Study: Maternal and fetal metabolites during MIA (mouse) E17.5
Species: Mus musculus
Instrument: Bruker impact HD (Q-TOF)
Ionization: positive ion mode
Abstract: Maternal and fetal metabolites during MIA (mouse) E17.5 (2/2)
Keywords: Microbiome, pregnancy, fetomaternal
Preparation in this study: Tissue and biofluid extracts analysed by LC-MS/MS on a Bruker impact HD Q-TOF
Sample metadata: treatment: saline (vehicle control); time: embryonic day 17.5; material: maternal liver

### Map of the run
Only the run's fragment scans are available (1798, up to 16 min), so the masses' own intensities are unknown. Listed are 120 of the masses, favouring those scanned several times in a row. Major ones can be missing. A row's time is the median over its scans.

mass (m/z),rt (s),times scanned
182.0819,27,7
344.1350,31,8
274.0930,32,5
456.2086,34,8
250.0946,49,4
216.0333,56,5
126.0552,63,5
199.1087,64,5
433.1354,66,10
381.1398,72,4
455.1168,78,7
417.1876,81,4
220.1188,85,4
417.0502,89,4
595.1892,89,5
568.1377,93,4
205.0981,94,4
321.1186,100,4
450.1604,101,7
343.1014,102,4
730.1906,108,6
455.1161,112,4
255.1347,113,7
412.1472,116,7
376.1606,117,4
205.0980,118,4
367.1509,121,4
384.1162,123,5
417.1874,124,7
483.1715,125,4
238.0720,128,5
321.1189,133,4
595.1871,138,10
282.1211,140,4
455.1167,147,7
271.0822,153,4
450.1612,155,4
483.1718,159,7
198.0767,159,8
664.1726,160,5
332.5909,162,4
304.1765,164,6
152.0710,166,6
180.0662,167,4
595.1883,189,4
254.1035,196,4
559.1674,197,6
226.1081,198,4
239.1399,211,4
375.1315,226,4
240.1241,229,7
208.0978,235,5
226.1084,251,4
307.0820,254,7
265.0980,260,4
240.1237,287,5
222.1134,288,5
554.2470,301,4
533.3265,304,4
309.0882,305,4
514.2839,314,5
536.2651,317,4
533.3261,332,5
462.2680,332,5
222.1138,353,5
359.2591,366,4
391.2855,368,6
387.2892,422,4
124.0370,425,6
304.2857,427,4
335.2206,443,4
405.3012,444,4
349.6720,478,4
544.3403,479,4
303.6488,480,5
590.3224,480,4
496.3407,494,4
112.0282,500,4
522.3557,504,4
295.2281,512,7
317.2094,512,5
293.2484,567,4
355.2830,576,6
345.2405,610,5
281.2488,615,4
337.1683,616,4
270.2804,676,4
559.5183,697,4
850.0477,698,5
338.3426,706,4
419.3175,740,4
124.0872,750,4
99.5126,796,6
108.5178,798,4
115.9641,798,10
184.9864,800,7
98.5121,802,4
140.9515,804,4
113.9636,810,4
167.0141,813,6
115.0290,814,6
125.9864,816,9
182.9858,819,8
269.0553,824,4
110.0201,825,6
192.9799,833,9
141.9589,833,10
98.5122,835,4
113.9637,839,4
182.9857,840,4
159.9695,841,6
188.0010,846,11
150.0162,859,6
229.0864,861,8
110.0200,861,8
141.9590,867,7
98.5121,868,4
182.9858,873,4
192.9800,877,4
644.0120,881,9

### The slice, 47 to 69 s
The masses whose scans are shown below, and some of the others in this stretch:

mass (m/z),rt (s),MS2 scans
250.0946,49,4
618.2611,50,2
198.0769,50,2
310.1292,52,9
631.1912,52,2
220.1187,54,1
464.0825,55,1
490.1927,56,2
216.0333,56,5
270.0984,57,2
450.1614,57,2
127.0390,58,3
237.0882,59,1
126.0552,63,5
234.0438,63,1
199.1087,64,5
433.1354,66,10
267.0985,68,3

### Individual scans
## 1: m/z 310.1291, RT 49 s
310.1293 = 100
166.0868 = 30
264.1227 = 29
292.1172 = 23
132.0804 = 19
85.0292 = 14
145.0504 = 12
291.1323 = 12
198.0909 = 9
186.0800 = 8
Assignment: The ion is C15H20NO6+.

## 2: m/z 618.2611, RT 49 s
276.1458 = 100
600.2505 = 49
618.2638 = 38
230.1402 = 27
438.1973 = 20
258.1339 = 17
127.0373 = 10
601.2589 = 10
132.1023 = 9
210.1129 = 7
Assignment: Ion C24H44NO17+, likely [M+H]+ of C24H43NO17; structure open.
Peaks: 618.2638 C24H44NO17+ precursor; 600.2505 C24H42NO16+; 438.1973 C18H32NO11+; 276.1458 C12H22NO6+; 258.1339 C12H20NO5+; 230.1402 C11H20NO4+; 210.1129 C11H16NO3+; 132.1023 C6H14NO2+

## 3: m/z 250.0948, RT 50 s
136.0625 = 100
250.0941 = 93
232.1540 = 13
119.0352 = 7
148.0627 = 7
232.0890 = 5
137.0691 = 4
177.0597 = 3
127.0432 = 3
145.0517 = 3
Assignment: Tentative composition C10H12N5O3+. This scan alone may not settle the call.
Peaks: 250.0941 C10H12N5O3+ precursor; 148.0627 C6H6N5+; 136.0625 C5H6N5+; 119.0352 C5H3N4+

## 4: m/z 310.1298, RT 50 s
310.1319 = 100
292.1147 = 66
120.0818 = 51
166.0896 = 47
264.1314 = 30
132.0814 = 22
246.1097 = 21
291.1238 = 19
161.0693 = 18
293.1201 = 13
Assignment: By mass alone: 132.0814 C9H10N+, 120.0818 C8H10N+. Commonly read as 120.0818 (phenylalanine immonium), though other structures fit.

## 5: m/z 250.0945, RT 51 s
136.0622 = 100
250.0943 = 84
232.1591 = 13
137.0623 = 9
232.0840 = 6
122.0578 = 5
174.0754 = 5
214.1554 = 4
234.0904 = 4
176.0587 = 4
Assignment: Tentative composition C10H12N5O3+.
Peaks: 250.0943 C10H12N5O3+ precursor; 232.0840 C10H10N5O2+; 136.0622 C5H6N5+

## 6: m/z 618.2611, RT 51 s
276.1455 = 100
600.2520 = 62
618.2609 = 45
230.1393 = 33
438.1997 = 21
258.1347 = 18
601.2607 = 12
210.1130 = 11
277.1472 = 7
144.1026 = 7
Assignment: Ion C24H44NO17+, likely [M+H]+ of C24H43NO17; structure open.
Peaks: 618.2609 C24H44NO17+ precursor; 601.2607 C24H43NO16+•; 600.2520 C24H42NO16+; 438.1997 C18H32NO11+; 276.1455 C12H22NO6+; 258.1347 C12H20NO5+; 230.1393 C11H20NO4+; 210.1130 C11H16NO3+; 144.1026 C7H14NO2+

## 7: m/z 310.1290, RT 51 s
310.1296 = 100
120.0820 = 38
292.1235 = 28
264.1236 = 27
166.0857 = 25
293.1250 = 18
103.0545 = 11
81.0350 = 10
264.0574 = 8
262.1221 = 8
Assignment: Tentative composition C15H20NO6+.

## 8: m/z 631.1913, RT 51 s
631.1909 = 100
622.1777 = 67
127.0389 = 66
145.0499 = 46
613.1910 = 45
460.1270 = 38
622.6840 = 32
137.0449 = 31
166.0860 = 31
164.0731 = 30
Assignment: Unassigned.

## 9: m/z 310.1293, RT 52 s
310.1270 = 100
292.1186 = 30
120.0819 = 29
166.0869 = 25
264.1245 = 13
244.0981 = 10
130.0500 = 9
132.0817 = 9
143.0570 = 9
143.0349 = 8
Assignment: Neutral losses: H2O to 292.1186, CH2O2 to 264.1245. By mass alone: 132.0817 C9H10N+, 130.0500 C5H8NO3+.

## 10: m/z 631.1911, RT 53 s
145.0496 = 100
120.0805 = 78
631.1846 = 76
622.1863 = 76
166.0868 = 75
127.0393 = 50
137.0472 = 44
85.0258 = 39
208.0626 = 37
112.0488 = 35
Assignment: By mass alone: 127.0393 C6H7O3+, 120.0805 C8H10N+. Commonly read as 120.0805 (phenylalanine immonium), though other structures fit.

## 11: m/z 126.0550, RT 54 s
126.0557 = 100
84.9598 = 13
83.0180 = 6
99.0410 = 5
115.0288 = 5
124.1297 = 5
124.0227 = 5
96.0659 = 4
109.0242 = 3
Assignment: Tentative composition C6H8NO2+.

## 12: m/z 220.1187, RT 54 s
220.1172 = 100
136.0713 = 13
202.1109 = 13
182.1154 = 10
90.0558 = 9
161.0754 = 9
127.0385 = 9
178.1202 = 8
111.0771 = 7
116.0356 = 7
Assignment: Ion C9H18NO5+, likely [M+H]+ of C9H17NO5; structure open.

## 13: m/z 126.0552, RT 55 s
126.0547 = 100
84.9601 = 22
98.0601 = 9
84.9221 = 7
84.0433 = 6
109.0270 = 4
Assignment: Ion C6H8NO2+, likely [M+H]+ of C6H7NO2; structure open.

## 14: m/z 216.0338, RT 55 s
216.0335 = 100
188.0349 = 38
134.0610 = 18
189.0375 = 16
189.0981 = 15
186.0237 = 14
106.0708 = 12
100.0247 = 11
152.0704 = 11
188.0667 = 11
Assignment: Neutral losses: CH2O to 186.0237.

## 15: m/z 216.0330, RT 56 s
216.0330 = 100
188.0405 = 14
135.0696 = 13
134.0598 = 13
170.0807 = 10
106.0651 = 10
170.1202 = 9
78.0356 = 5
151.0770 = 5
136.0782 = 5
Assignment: By mass alone: 106.0651 C7H8N+.

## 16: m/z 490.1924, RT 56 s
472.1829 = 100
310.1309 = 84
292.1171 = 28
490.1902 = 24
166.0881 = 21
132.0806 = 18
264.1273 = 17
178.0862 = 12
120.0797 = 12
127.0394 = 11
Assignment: Ion C21H32NO12+, likely [M+H]+ of C21H31NO12; structure open.
Peaks: 490.1902 C21H32NO12+ precursor; 472.1829 C21H30NO11+; 292.1171 C15H18NO5+; 178.0862 C10H12NO2+; 132.0806 C9H10N+; 127.0394 C6H7O3+

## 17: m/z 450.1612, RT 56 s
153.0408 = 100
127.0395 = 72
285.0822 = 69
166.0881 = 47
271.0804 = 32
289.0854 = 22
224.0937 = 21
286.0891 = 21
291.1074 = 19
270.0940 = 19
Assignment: By mass alone: 127.0395 C6H7O3+.

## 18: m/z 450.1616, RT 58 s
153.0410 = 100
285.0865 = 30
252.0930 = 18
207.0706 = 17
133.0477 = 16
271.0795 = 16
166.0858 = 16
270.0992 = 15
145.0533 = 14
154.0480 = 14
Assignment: Neutral losses: C6H12O6 to 270.0992.

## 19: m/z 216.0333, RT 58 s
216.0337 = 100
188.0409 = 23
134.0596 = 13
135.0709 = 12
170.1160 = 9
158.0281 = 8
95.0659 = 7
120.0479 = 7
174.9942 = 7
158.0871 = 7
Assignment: Unassigned.

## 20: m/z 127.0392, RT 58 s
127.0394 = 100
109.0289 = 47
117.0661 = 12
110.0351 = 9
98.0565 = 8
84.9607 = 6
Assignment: Tentative composition C6H7O3+. This scan alone may not settle the call.
Peaks: 127.0394 C6H7O3+ precursor; 109.0289 C6H5O2+

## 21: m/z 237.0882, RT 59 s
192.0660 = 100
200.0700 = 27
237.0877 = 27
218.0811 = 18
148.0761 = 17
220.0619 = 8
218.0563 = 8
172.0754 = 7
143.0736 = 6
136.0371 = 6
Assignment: Tentative composition C11H13N2O4+.
Peaks: 237.0877 C11H13N2O4+ precursor; 220.0619 C11H10NO4+; 192.0660 C10H10NO3+; 148.0761 C9H10NO+

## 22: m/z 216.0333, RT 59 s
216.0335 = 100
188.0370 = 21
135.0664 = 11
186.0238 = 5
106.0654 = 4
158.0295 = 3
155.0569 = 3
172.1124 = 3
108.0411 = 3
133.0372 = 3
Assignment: Tentative composition C8H10NO4S+.

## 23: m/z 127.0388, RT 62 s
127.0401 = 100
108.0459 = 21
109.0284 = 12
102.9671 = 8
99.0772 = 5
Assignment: The ion is C6H7O3+.

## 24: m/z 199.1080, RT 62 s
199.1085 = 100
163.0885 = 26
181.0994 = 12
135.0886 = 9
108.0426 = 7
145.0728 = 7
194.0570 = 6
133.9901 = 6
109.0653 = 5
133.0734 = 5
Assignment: Tentative composition C9H15N2O3+.

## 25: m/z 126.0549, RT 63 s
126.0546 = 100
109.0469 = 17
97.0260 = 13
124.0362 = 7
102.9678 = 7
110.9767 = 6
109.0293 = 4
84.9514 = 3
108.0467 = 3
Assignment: Tentative composition C6H8NO2+.

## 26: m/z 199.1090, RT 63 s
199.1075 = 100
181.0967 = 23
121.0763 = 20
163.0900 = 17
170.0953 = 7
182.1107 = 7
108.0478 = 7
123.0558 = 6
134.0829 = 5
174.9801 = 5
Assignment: The ion is C9H15N2O3+. This scan alone may not settle the call.

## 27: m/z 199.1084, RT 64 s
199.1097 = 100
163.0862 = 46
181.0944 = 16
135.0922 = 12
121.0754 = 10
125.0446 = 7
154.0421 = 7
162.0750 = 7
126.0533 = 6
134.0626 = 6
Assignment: Neutral losses: 2 H2O to 163.0862, CH2O2 + H2O to 135.0922. By mass alone: 135.0922 C8H11N2+, 121.0754 C7H9N2+.

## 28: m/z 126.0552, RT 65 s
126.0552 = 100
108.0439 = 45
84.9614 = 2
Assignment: Tentative composition C6H8NO2+. This scan alone may not settle the call.
Structure candidates for C6H7NO2 [M+H]+, most likely first: 29% N-Ethylmaleimide, CCN1C(=O)C=CC1=O; 8% 1,4-dihydroazepine-5,7-dione, O=C1CC=CNC(=O)C1; 3% 4-methylidenepiperidine-2,6-dione, C=C1CC(=O)NC(=O)C1; 60% something else
Peaks: 126.0552 C6H8NO2+ precursor; 108.0439 C6H6NO+

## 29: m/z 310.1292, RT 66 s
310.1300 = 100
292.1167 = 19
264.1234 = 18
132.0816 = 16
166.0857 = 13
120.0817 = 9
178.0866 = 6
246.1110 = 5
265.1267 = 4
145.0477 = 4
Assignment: Ion C15H20NO6+, likely [M+H]+ of C15H19NO6; structure open.
Peaks: 310.1300 C15H20NO6+ precursor; 264.1234 C14H18NO4+; 178.0866 C10H12NO2+; 166.0857 C9H12NO2+; 132.0816 C9H10N+; 120.0817 C8H10N+

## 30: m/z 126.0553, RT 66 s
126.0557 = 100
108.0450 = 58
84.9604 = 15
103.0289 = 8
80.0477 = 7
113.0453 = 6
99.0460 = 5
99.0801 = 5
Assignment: Ion C6H8NO2+, likely [M+H]+ of C6H7NO2; structure open. This scan alone may not settle the call.
Structure candidates for C6H7NO2 [M+H]+, most likely first: 37% N-Ethylmaleimide, CCN1C(=O)C=CC1=O; 10% 1,4-dihydroazepine-5,7-dione, O=C1CC=CNC(=O)C1; 4% 4-methylidenepiperidine-2,6-dione, C=C1CC(=O)NC(=O)C1; 49% something else
Peaks: 126.0557 C6H8NO2+ precursor; 108.0450 C6H6NO+

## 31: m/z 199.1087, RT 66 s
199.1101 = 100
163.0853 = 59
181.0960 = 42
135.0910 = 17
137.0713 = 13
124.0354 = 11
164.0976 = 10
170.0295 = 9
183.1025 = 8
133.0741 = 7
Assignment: By mass alone: 137.0713 C7H9N2O+, 135.0910 C8H11N2+.

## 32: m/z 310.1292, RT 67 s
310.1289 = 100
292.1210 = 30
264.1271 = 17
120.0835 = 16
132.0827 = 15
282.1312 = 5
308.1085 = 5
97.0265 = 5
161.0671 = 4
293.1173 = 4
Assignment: Tentative composition C15H20NO6+.

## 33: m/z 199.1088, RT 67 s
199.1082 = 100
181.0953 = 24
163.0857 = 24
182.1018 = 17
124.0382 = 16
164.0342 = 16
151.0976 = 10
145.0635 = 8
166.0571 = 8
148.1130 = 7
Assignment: The ion is C9H15N2O3+. This scan alone may not settle the call.

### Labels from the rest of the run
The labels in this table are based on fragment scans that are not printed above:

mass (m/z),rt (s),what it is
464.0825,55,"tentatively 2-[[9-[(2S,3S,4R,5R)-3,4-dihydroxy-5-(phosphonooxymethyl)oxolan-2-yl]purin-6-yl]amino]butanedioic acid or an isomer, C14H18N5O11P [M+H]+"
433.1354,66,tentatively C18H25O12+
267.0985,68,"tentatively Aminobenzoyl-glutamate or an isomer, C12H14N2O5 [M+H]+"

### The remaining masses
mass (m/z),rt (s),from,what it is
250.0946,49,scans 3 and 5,tentatively C10H12N5O3+
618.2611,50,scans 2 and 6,probably C24H43NO17 [M+H]+
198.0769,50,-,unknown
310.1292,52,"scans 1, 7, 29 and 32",probably C15H19NO6 [M+H]+
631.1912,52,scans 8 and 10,unknown
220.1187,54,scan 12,probably C9H17NO5 [M+H]+
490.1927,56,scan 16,probably C21H31NO12 [M+H]+
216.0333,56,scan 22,tentatively C8H10NO4S+
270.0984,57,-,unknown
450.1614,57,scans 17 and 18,unknown
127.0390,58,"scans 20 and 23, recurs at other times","tentatively C6H7O3+ (perhaps background, or a peak's tail)"
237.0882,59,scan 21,tentatively C11H13N2O4+
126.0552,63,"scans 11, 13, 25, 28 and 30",probably C6H7NO2 [M+H]+
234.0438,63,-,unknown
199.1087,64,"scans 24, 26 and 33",tentatively C9H15N2O3+